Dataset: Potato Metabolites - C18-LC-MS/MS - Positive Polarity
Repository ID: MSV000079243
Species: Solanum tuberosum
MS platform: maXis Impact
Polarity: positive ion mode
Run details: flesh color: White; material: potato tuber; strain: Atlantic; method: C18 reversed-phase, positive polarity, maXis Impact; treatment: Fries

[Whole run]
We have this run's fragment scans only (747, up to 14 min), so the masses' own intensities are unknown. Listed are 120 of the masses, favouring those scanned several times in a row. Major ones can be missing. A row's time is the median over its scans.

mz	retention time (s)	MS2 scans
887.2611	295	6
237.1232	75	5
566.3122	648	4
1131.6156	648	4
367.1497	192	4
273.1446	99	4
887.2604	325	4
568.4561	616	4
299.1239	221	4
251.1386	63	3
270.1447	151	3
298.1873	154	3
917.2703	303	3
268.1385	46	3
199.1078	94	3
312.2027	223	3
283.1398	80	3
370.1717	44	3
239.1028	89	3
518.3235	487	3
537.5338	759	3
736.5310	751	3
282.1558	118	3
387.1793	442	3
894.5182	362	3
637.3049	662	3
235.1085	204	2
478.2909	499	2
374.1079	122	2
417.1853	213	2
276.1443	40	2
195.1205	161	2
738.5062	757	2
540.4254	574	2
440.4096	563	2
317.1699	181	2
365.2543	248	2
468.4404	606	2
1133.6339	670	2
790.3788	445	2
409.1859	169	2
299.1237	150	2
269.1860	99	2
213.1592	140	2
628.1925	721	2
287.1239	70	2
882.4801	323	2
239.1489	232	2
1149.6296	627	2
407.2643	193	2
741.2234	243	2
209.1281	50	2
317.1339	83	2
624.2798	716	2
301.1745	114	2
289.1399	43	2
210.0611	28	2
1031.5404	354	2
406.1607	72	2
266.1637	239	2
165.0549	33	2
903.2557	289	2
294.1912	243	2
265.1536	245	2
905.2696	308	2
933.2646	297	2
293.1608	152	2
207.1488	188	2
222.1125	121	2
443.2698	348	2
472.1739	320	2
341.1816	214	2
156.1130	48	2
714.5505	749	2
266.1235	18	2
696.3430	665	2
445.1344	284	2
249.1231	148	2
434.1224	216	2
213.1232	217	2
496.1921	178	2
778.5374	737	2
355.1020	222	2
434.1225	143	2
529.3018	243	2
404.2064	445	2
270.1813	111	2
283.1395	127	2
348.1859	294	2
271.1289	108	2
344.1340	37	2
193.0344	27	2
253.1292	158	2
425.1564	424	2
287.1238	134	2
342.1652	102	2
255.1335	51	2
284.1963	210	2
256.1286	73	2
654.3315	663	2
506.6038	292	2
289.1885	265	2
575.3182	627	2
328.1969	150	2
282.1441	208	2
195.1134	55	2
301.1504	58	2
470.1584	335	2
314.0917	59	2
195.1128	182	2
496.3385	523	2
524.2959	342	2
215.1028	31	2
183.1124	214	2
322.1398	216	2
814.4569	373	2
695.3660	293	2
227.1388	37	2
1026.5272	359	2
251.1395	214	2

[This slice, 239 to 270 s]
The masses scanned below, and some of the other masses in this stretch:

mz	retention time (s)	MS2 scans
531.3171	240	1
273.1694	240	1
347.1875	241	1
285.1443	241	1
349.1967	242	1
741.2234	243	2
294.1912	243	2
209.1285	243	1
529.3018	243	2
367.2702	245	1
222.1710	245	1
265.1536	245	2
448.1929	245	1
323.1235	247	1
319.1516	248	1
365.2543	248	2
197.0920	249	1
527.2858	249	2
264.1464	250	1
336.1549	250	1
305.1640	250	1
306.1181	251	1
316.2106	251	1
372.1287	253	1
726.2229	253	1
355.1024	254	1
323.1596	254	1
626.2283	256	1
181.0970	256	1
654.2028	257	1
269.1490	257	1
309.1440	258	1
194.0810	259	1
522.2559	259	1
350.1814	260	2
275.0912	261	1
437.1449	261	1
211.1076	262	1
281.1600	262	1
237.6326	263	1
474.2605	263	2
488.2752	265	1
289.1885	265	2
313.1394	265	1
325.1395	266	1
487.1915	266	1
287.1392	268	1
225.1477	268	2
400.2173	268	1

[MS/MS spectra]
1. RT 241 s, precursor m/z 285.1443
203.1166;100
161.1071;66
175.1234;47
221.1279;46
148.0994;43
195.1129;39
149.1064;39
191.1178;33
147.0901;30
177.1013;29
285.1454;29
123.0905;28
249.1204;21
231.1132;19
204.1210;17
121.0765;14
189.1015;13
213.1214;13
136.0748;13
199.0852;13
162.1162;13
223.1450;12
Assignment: C13H21N2O5+; most likely C13H20N2O5 as [M+H]+. No structure assigned.
Peaks:
- 121.0765 = C7H9N2+
- 123.0905 = C7H11N2+
- 136.0748 = C8H10NO+
- 148.0994 = C9H12N2+•
- 149.1064 = C9H13N2+
- 161.1071 = C10H13N2+
- 162.1162 = C10H14N2+•
- 175.1234 = C11H15N2+
- 177.1013 = C10H13N2O+
- 189.1015 = C11H13N2O+
- 191.1178 = C11H15N2O+ (loss of C2H6O4)
- 195.1129 = C10H15N2O2+ (loss of C3H6O3)
- 199.0852 = C12H11N2O+
- 203.1166 = C12H15N2O+
- 221.1279 = C12H17N2O2+ (loss of CH2O2 + H2O)
- 223.1450 = C12H19N2O2+ (loss of CH2O3)
- 231.1132 = C13H15N2O2+ (loss of 3 H2O)
- 285.1454 = C13H21N2O5+ precursor

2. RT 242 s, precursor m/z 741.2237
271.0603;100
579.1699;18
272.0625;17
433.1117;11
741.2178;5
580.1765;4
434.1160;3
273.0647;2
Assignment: The ion is C33H41O19+. Likely class: Flavonoids.
Peaks:
- 271.0603 = C15H11O5+
- 433.1117 = C21H21O10+
- 579.1699 = C27H31O14+
- 741.2178 = C33H41O19+ precursor
Ranked candidates:
- Pelargonidin 3-robinobioside-5-glucoside, CC1OC(OCC2OC(Oc3cc4c(OC5OC(CO)C(O)C(O)C5O)cc(O)cc4[o+]c3-c3ccc(O)cc3)C(O)C(O)C2O)C(O)C(O)C1O as [M]+: 0.15
- CC1OC(OC2C(Oc3cc(O)c4c(=O)cc(-c5ccc(OC6OC(CO)C(O)C(O)C6O)cc5)oc4c3)OC(CO)C(O)C2O)C(O)C(O)C1O as [M+H]+: 0.06
- CC1OC(OCC2OC(Oc3cc4c(O)cc(OC5OC(CO)C(O)C(O)C5O)cc4[o+]c3-c3ccc(O)cc3)C(O)C(O)C2O)C(O)C(O)C1O as [M]+: 0.03
- not listed: 0.76

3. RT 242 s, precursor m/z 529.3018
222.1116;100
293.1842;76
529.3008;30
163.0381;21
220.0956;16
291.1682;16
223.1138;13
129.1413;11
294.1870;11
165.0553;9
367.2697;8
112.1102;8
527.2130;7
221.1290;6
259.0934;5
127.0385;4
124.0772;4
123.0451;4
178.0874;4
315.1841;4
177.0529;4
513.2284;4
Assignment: C28H41N4O6+; most likely C28H40N4O6 as [M+H]+. No structure assigned. Likely class: Phenols.
Peaks:
- 123.0451 = C7H7O2+
- 127.0385 = C6H7O3+
- 163.0381 = C9H7O3+
- 165.0553 = C9H9O3+
- 178.0874 = C10H12NO2+
- 221.1290 = C12H17N2O2+
- 222.1116 = C12H16NO3+
- 259.0934 = C10H15N2O6+
- 367.2697 = C19H35N4O3+
- 529.3008 = C28H41N4O6+ precursor

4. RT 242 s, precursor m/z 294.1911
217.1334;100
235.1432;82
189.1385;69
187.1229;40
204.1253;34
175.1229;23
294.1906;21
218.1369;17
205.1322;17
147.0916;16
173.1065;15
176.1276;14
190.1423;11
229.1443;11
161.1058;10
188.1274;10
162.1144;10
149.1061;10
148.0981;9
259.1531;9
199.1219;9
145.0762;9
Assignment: C14H24N5O2+; most likely C14H23N5O2 as [M+H]+. No structure assigned. This scan alone may not settle the call.
Peaks:
- 145.0762 = C9H9N2+
- 147.0916 = C9H11N2+
- 149.1061 = C9H13N2+
- 173.1065 = C11H13N2+
- 175.1229 = C11H15N2+
- 187.1229 = C12H15N2+
- 189.1385 = C12H17N2+
- 199.1219 = C13H15N2+
- 204.1253 = C10H14N5+ (loss of C4H10O2)
- 217.1334 = C13H17N2O+ (loss of CH7N3O)
- 229.1443 = C13H17N4+
- 235.1432 = C13H19N2O2+ (loss of CH5N3)
- 294.1906 = C14H24N5O2+ precursor

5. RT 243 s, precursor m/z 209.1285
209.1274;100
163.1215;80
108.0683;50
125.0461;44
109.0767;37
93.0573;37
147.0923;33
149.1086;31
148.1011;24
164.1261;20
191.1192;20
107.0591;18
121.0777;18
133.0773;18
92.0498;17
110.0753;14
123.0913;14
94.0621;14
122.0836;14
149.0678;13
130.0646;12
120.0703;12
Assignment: The ion is C11H17N2O2+.

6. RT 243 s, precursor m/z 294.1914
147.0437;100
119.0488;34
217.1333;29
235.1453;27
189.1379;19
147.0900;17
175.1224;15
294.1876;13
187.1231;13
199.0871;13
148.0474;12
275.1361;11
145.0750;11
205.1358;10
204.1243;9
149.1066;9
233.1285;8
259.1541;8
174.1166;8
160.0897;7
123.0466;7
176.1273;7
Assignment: C14H24N5O2+; most likely C14H23N5O2 as [M+H]+. No structure assigned.
Peaks:
- 119.0488 = C8H7O+
- 145.0750 = C9H9N2+
- 147.0437 = C9H7O2+
- 149.1066 = C9H13N2+
- 175.1224 = C11H15N2+
- 187.1231 = C12H15N2+
- 189.1379 = C12H17N2+
- 204.1243 = C10H14N5+ (loss of C4H10O2)
- 217.1333 = C13H17N2O+ (loss of CH7N3O)
- 233.1285 = C13H17N2O2+ (loss of CH7N3)
- 235.1453 = C13H19N2O2+ (loss of CH5N3)
- 259.1541 = C14H19N4O+ (loss of H2O + NH3)

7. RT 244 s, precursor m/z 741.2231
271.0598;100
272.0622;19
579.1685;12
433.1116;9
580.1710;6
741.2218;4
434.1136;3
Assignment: The ion is C33H41O19+. Likely class: Flavonoids.
Peaks:
- 271.0598 = C15H11O5+
- 433.1116 = C21H21O10+
- 579.1685 = C27H31O14+
- 741.2218 = C33H41O19+ precursor
Ranked candidates:
- Pelargonidin 3-robinobioside-5-glucoside, CC1OC(OCC2OC(Oc3cc4c(OC5OC(CO)C(O)C(O)C5O)cc(O)cc4[o+]c3-c3ccc(O)cc3)C(O)C(O)C2O)C(O)C(O)C1O as [M]+: 0.15
- CC1OC(OC2C(Oc3cc(O)c4c(=O)cc(-c5ccc(OC6OC(CO)C(O)C(O)C6O)cc5)oc4c3)OC(CO)C(O)C2O)C(O)C(O)C1O as [M+H]+: 0.06
- CC1OC(OCC2OC(Oc3cc4c(O)cc(OC5OC(CO)C(O)C(O)C5O)cc4[o+]c3-c3ccc(O)cc3)C(O)C(O)C2O)C(O)C(O)C1O as [M]+: 0.03
- not listed: 0.76

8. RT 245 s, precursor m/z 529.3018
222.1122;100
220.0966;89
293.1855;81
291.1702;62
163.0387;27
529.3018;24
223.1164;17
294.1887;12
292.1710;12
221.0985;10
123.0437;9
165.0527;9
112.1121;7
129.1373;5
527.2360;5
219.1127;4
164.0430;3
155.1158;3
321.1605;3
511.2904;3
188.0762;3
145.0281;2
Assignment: C28H41N4O6+; most likely C28H40N4O6 as [M+H]+. No structure assigned. Likely class: Phenols.
Peaks:
- 112.1121 = C7H14N+
- 123.0437 = C7H7O2+
- 163.0387 = C9H7O3+
- 219.1127 = C12H15N2O2+
- 220.0966 = C12H14NO3+
- 222.1122 = C12H16NO3+
- 291.1702 = C16H23N2O3+
- 293.1855 = C16H25N2O3+
- 529.3018 = C28H41N4O6+ precursor

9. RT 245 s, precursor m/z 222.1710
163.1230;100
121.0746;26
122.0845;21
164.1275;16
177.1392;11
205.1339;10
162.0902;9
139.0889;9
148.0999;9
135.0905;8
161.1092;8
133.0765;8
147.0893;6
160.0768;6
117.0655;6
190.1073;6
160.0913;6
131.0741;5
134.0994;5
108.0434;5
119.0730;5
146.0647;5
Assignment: C11H20N5+; most likely C11H19N5 as [M+H]+. No structure assigned. This scan alone may not settle the call.
Peaks:
- 122.0845 = C7H10N2+•
- 133.0765 = C8H9N2+ (loss of C3H11N3)
- 135.0905 = C8H11N2+ (loss of C3H9N3)
- 163.1230 = C10H15N2+ (loss of CH5N3)

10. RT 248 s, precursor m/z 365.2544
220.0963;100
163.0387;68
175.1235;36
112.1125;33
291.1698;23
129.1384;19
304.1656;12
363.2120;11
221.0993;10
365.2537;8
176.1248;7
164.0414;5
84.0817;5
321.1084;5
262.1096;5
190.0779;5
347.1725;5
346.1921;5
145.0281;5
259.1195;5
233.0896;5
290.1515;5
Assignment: C19H33N4O3+; most likely C19H32N4O3 as [M+H]+. No structure assigned.
Peaks:
- 84.0817 = C5H10N+
- 112.1125 = C7H14N+
- 129.1384 = C7H17N2+
- 145.0281 = C9H5O2+
- 163.0387 = C9H7O3+
- 175.1235 = C11H15N2+
- 220.0963 = C12H14NO3+
- 291.1698 = C16H23N2O3+ (loss of C3H10N2)
- 365.2537 = C19H33N4O3+ precursor
Ranked candidates for C19H32N4O3 [M+H]+:
- COC(=O)c1ccc(C(=O)NCCCNCCCCNCCCN)cc1: 0.21
- NCCCNCCCCNCCCNC(=O)C=Cc1ccc(O)c(O)c1 (in silico): 0.15
- not listed: 0.64

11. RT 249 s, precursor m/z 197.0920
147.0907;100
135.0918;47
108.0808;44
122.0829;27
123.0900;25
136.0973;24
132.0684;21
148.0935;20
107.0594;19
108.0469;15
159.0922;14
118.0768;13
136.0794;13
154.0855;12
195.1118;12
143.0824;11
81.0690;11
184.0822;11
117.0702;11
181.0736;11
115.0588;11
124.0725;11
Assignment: Ion formula probably C9H13N2O3+.

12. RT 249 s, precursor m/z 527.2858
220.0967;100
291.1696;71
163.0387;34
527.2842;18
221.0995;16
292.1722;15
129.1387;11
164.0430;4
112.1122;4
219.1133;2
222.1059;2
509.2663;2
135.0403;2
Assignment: Tentatively O=C(C=Cc1ccc(O)c(O)c1)NCCCNCCCCNCCCNC(=O)C=Cc1ccc(O)c(O)c1 (C28H38N4O6, [M+H]+). Likely class: Cinnamic acids and derivatives.
Peaks:
- 129.1387 = C7H17N2+
- 163.0387 = C9H7O3+
- 220.0967 = C12H14NO3+
- 291.1696 = C16H23N2O3+
- 527.2842 = C28H39N4O6+ precursor
Ranked candidates for C28H38N4O6 [M+H]+:
- O=C(C=Cc1ccc(O)c(O)c1)NCCCNCCCCNCCCNC(=O)C=Cc1ccc(O)c(O)c1: 0.64
- NCCCNCCCCN(CCCNC(=O)C=Cc1ccc(O)c(O)c1)C(=O)C=Cc1ccc(O)c(O)c1: 0.04
- NCCCN(CCCCN(CCCN)C(=O)C=Cc1ccc(O)c(O)c1)C(=O)C=Cc1ccc(O)c(O)c1: 0.04
- not listed: 0.28

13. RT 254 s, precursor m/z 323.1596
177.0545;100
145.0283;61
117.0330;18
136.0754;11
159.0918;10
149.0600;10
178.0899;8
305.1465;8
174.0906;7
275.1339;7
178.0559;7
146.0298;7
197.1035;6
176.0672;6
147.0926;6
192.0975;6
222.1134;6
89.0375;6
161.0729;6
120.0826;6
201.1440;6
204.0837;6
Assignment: C16H23N2O5+; most likely C16H22N2O5 as [M+H]+. No structure assigned.
Peaks:
- 89.0375 = C7H5+
- 117.0330 = C8H5O+
- 136.0754 = C8H10NO+
- 145.0283 = C9H5O2+
- 147.0926 = C9H11N2+
- 149.0600 = C9H9O2+
- 159.0918 = C10H11N2+
- 174.0906 = C11H12NO+
- 177.0545 = C10H9O3+
- 222.1134 = C12H16NO3+

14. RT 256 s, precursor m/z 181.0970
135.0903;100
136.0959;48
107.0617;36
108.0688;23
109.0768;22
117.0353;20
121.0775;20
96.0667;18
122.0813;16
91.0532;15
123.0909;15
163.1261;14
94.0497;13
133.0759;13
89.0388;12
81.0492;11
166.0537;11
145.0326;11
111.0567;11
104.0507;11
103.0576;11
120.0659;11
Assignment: The ion is C9H13N2O2+. This scan alone may not settle the call.

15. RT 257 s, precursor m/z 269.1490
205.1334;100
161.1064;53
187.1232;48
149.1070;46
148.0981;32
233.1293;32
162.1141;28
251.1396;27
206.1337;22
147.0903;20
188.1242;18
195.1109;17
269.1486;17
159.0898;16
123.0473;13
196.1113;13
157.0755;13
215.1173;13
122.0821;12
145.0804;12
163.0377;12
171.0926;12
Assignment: C13H21N2O4+; most likely C13H20N2O4 as [M+H]+. No structure assigned.
Peaks:
- 122.0821 = C4H12NO3+
- 148.0981 = C6H14NO3+
- 149.1070 = C9H13N2+
- 157.0755 = C10H9N2+
- 161.1064 = C10H13N2+
- 162.1141 = C10H14N2+•
- 171.0926 = C11H11N2+
- 187.1232 = C12H15N2+
- 205.1334 = C12H17N2O+ (loss of CH2O2 + H2O)
- 215.1173 = C13H15N2O+ (loss of 3 H2O)
- 233.1293 = C13H17N2O2+ (loss of 2 H2O)
- 251.1396 = C13H19N2O3+ (loss of H2O)
- 269.1486 = C13H21N2O4+ precursor

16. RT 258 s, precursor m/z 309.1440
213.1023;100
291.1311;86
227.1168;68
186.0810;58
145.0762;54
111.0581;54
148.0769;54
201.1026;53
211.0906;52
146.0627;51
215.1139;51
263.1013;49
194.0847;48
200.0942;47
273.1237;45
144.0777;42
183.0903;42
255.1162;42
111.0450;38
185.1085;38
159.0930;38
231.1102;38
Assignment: Ion formula probably C15H21N2O5+.
Peaks:
- 111.0450 = C6H7O2+
- 145.0762 = C9H9N2+
- 148.0769 = C9H10NO+
- 183.0903 = C12H11N2+
- 185.1085 = C12H13N2+
- 194.0847 = C13H10N2+•
- 200.0942 = C12H12N2O+•
- 201.1026 = C12H13N2O+
- 213.1023 = C13H13N2O+
- 227.1168 = C14H15N2O+
- 263.1013 = C13H15N2O4+ (loss of C2H6O)
- 273.1237 = C15H17N2O3+ (loss of 2 H2O)

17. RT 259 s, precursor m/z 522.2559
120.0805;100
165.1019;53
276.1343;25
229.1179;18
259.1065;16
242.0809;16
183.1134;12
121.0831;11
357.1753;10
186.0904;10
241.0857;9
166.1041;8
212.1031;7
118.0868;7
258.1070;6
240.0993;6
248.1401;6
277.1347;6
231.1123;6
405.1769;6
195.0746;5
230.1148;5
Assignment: C24H36N5O8+; most likely C24H35N5O8 as [M+H]+. No structure assigned.
Peaks:
- 118.0868 = C5H12NO2+
- 120.0805 = C8H10N+
- 165.1019 = C9H13N2O+
- 183.1134 = C9H15N2O2+
- 186.0904 = C12H12NO+
- 212.1031 = C9H14N3O3+
- 229.1179 = C10H17N2O4+
- 231.1123 = C13H15N2O2+
- 241.0857 = C15H13O3+
- 242.0809 = C14H12NO3+
- 248.1401 = C13H18N3O2+
- 258.1070 = C10H16N3O5+
- 276.1343 = C14H18N3O3+
- 357.1753 = C15H25N4O6+
- 405.1769 = C19H25N4O6+
Ranked candidates for C24H35N5O8 [M+H]+:
- CC(C)C(NC(=O)C(CCC(=O)O)NC(=O)C(CCC(N)=O)NC(=O)C(N)Cc1ccccc1)C(=O)O (in silico): 0.21
- not listed: 0.79

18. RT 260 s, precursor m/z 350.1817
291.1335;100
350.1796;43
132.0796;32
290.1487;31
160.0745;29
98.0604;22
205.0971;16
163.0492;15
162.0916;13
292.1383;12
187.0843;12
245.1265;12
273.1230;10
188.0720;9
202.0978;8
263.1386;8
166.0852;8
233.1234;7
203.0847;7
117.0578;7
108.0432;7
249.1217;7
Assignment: C16H24N5O4+; most likely C16H23N5O4 as [M+H]+. No structure assigned.
Peaks:
- 98.0604 = C5H8NO+
- 132.0796 = C9H10N+
- 162.0916 = C10H12NO+
- 188.0720 = C11H10NO2+
- 202.0978 = C11H12N3O+
- 205.0971 = C11H13N2O2+
- 233.1234 = C8H17N4O4+
- 245.1265 = C12H15N5O+•
- 263.1386 = C14H19N2O3+ (loss of C2H5N3O)
- 273.1230 = C15H17N2O3+ (loss of CH7N3O)
- 290.1487 = C15H20N3O3+ (loss of CH4N2O)
- 291.1335 = C15H19N2O4+ (loss of CH5N3)
- 350.1796 = C16H24N5O4+ precursor

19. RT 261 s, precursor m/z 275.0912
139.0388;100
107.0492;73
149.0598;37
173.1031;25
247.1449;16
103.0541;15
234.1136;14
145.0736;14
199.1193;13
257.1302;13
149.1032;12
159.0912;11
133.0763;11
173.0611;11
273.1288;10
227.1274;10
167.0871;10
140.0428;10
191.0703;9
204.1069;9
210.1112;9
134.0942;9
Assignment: The ion is C15H15O5+. Possibly formed in the source.
Peaks:
- 103.0541 = C8H7+
- 107.0492 = C7H7O+
- 139.0388 = C7H7O3+
- 149.0598 = C9H9O2+
- 173.0611 = C11H9O2+
- 191.0703 = C11H11O3+ (loss of C4H4O2)

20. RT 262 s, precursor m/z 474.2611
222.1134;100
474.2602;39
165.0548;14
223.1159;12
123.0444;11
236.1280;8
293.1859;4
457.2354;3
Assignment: Likely Di-dihydrocaffeoyl spermidine, O=C(CCc1ccc(O)c(O)c1)NCCCCNCCCNC(=O)CCc1ccc(O)c(O)c1 (C25H35N3O6, [M+H]+). Likely class: Phenols.
Peaks:
- 123.0444 = C7H7O2+ (*Cc1ccc(O)c(O)c1)
- 165.0548 = C9H9O3+ (*C(=O)CCc1ccc(O)c(O)c1)
- 222.1134 = C12H16NO3+ (*CCCNC(=O)CCc1ccc(O)c(O)c1)
- 236.1280 = C13H18NO3+ (*CCCCNC(=O)CCc1ccc(O)c(O)c1)
- 293.1859 = C16H25N2O3+
- 474.2602 = C25H36N3O6+ precursor
Ranked candidates for C25H35N3O6 [M+H]+:
- Di-dihydrocaffeoyl spermidine, O=C(CCc1ccc(O)c(O)c1)NCCCCNCCCNC(=O)CCc1ccc(O)c(O)c1: 0.81
- NCCCCN(CCCNC(=O)CCc1ccc(O)c(O)c1)C(=O)CCc1ccc(O)c(O)c1: 0.06
- NCCCNCCCCN(C(=O)CCc1ccc(O)c(O)c1)C(=O)CCc1ccc(O)c(O)c1: 0.03
- NCCCN(CCCCNC(=O)CCc1ccc(O)c(O)c1)C(=O)CCc1ccc(O)c(O)c1: 0.03
- not listed: 0.07

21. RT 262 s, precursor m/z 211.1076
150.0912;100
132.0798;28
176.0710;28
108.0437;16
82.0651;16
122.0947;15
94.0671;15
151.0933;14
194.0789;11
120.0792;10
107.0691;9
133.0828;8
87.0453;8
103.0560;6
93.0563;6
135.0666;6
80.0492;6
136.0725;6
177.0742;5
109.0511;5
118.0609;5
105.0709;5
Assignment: C10H15N2O3+; most likely C10H14N2O3 as [M+H]+. No structure assigned.
Peaks:
- 80.0492 = C5H6N+
- 82.0651 = C5H8N+
- 105.0709 = C8H9+
- 107.0691 = C4H11O3+
- 108.0437 = C6H6NO+
- 132.0798 = C9H10N+ (loss of CH5NO3)
- 150.0912 = C9H12NO+ (loss of CH3NO2)
- 176.0710 = C10H10NO2+ (loss of H2O + NH3)

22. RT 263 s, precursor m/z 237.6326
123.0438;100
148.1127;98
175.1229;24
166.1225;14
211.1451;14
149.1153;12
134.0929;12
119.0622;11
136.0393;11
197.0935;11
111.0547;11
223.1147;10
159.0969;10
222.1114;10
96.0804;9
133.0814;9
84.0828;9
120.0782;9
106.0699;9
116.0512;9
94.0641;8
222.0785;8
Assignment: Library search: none. Formula: undetermined.

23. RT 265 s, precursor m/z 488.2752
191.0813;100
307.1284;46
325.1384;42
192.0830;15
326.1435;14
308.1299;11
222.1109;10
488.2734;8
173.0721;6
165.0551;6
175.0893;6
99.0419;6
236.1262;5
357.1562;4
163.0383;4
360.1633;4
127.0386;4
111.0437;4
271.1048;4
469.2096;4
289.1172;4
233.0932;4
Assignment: C26H38N3O6+; most likely C26H37N3O6 as [M+H]+. No structure assigned. Likely class: Phenols. This scan alone may not settle the call.
Peaks:
- 111.0437 = C6H7O2+
- 127.0386 = C6H7O3+
- 163.0383 = C9H7O3+
- 165.0551 = C9H9O3+
- 173.0721 = C10H9N2O+
- 191.0813 = C10H11N2O2+
- 222.1109 = C12H16NO3+
- 307.1284 = C15H19N2O5+
- 325.1384 = C15H21N2O6+
- 488.2734 = C26H38N3O6+ precursor
Ranked candidates for C26H37N3O6 [M+H]+:
- COc1cc(CCC(=O)NCCCCNCCCNC(=O)CCc2ccc(O)c(O)c2)ccc1O (in silico): 0.06
- COc1ccc(CCC(=O)NCCCCNCCCNC(=O)CCc2ccc(O)c(O)c2)cc1O (in silico): 0.05
- not listed: 0.89

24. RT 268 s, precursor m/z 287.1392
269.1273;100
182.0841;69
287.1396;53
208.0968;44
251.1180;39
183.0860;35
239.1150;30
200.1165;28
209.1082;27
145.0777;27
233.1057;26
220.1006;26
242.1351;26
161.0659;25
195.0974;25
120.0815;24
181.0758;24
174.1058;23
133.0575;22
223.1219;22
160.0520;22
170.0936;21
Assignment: C16H19N2O3+; most likely C16H18N2O3 as [M+H]+. No structure assigned.
Peaks:
- 120.0815 = C8H10N+
- 160.0520 = C10H8O2+•
- 181.0758 = C12H9N2+
- 182.0841 = C12H10N2+•
- 208.0968 = C11H14NO3+ (loss of C5H5N)
- 209.1082 = C14H13N2+ (loss of C2H6O3)
- 220.1006 = C15H12N2+•
- 223.1219 = C15H15N2+ (loss of CH2O2 + H2O)
- 233.1057 = C16H13N2+ (loss of 3 H2O)
- 251.1180 = C16H15N2O+ (loss of 2 H2O)
- 269.1273 = C16H17N2O2+ (loss of H2O)
- 287.1396 = C16H19N2O3+ precursor
Ranked candidates for C16H18N2O3 [M+H]+:
- Pilosine, Cn1cncc1CC1COC(=O)C1C(O)c1ccccc1: 0.10
- Epiisopiloturine, Cn1cnc(CC2COC(=O)C2C(O)c2ccccc2)c1: 0.04
- O=C(O)c1nn(-c2cccc3c2CCCC3)cc1CCO: 0.03
- not listed: 0.83

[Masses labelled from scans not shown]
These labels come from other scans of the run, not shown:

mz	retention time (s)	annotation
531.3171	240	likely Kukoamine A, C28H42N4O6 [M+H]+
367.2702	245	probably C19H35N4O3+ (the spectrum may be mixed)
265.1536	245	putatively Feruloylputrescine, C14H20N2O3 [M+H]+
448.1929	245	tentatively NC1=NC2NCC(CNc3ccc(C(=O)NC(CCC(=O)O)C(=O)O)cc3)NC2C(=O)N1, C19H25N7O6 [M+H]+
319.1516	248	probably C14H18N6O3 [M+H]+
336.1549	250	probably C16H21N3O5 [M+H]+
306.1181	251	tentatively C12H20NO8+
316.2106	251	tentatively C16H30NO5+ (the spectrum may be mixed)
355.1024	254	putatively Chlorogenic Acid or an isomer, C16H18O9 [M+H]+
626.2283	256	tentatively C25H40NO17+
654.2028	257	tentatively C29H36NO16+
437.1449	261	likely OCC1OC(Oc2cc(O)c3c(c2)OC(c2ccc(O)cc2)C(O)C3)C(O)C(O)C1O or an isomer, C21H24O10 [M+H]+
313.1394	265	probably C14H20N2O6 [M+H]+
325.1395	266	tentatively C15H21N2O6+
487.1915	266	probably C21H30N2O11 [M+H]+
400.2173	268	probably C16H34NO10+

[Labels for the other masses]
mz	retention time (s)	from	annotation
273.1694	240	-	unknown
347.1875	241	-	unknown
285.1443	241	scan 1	probably C13H20N2O5 [M+H]+
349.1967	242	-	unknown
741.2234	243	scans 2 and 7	C33H41O19+
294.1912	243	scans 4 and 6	probably C14H23N5O2 [M+H]+
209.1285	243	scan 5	probably C11H17N2O2+
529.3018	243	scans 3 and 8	probably C28H40N4O6 [M+H]+
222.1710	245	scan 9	probably C11H19N5 [M+H]+
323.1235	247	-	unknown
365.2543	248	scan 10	probably C19H32N4O3 [M+H]+
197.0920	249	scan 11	tentatively C9H13N2O3+
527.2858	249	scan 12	tentatively O=C(C=Cc1ccc(O)c(O)c1)NCCCNCCCCNCCCNC(=O)C=Cc1ccc(O)c(O)c1, C28H38N4O6 [M+H]+
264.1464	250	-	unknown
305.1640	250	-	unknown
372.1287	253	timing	probably [M+NH4]+ of the molecule that gives 355.1024 (putatively Chlorogenic Acid or an isomer)
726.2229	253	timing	probably [2M+NH4]+ of the molecule that gives 355.1024 (putatively Chlorogenic Acid or an isomer)
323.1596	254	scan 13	probably C16H22N2O5 [M+H]+
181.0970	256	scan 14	probably C9H13N2O2+
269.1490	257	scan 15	probably C13H20N2O4 [M+H]+
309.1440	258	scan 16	tentatively C15H21N2O5+
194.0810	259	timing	probably [M+H-NH3]+ of the molecule that gives 211.1076 (C10H14N2O3)
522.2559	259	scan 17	probably C24H35N5O8 [M+H]+
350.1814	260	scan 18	probably C16H23N5O4 [M+H]+
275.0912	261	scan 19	C15H15O5+
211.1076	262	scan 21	probably C10H14N2O3 [M+H]+
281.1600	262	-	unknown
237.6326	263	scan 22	unknown
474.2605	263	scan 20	likely Di-dihydrocaffeoyl spermidine, C25H35N3O6 [M+H]+
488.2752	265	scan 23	probably C26H37N3O6 [M+H]+
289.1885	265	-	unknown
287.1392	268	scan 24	probably C16H18N2O3 [M+H]+
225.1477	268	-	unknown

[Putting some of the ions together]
- At 254 s, 3 masses probably come from one molecule, putatively Chlorogenic Acid or an isomer (C16H18O9): 355.1024 [M+H]+, 372.1287 [M+NH4]+ and 726.2229 [2M+NH4]+.
- At 262 s, 2 masses probably come from one molecule, C10H14N2O3: 211.1076 [M+H]+ and 194.0810 [M+H-NH3]+.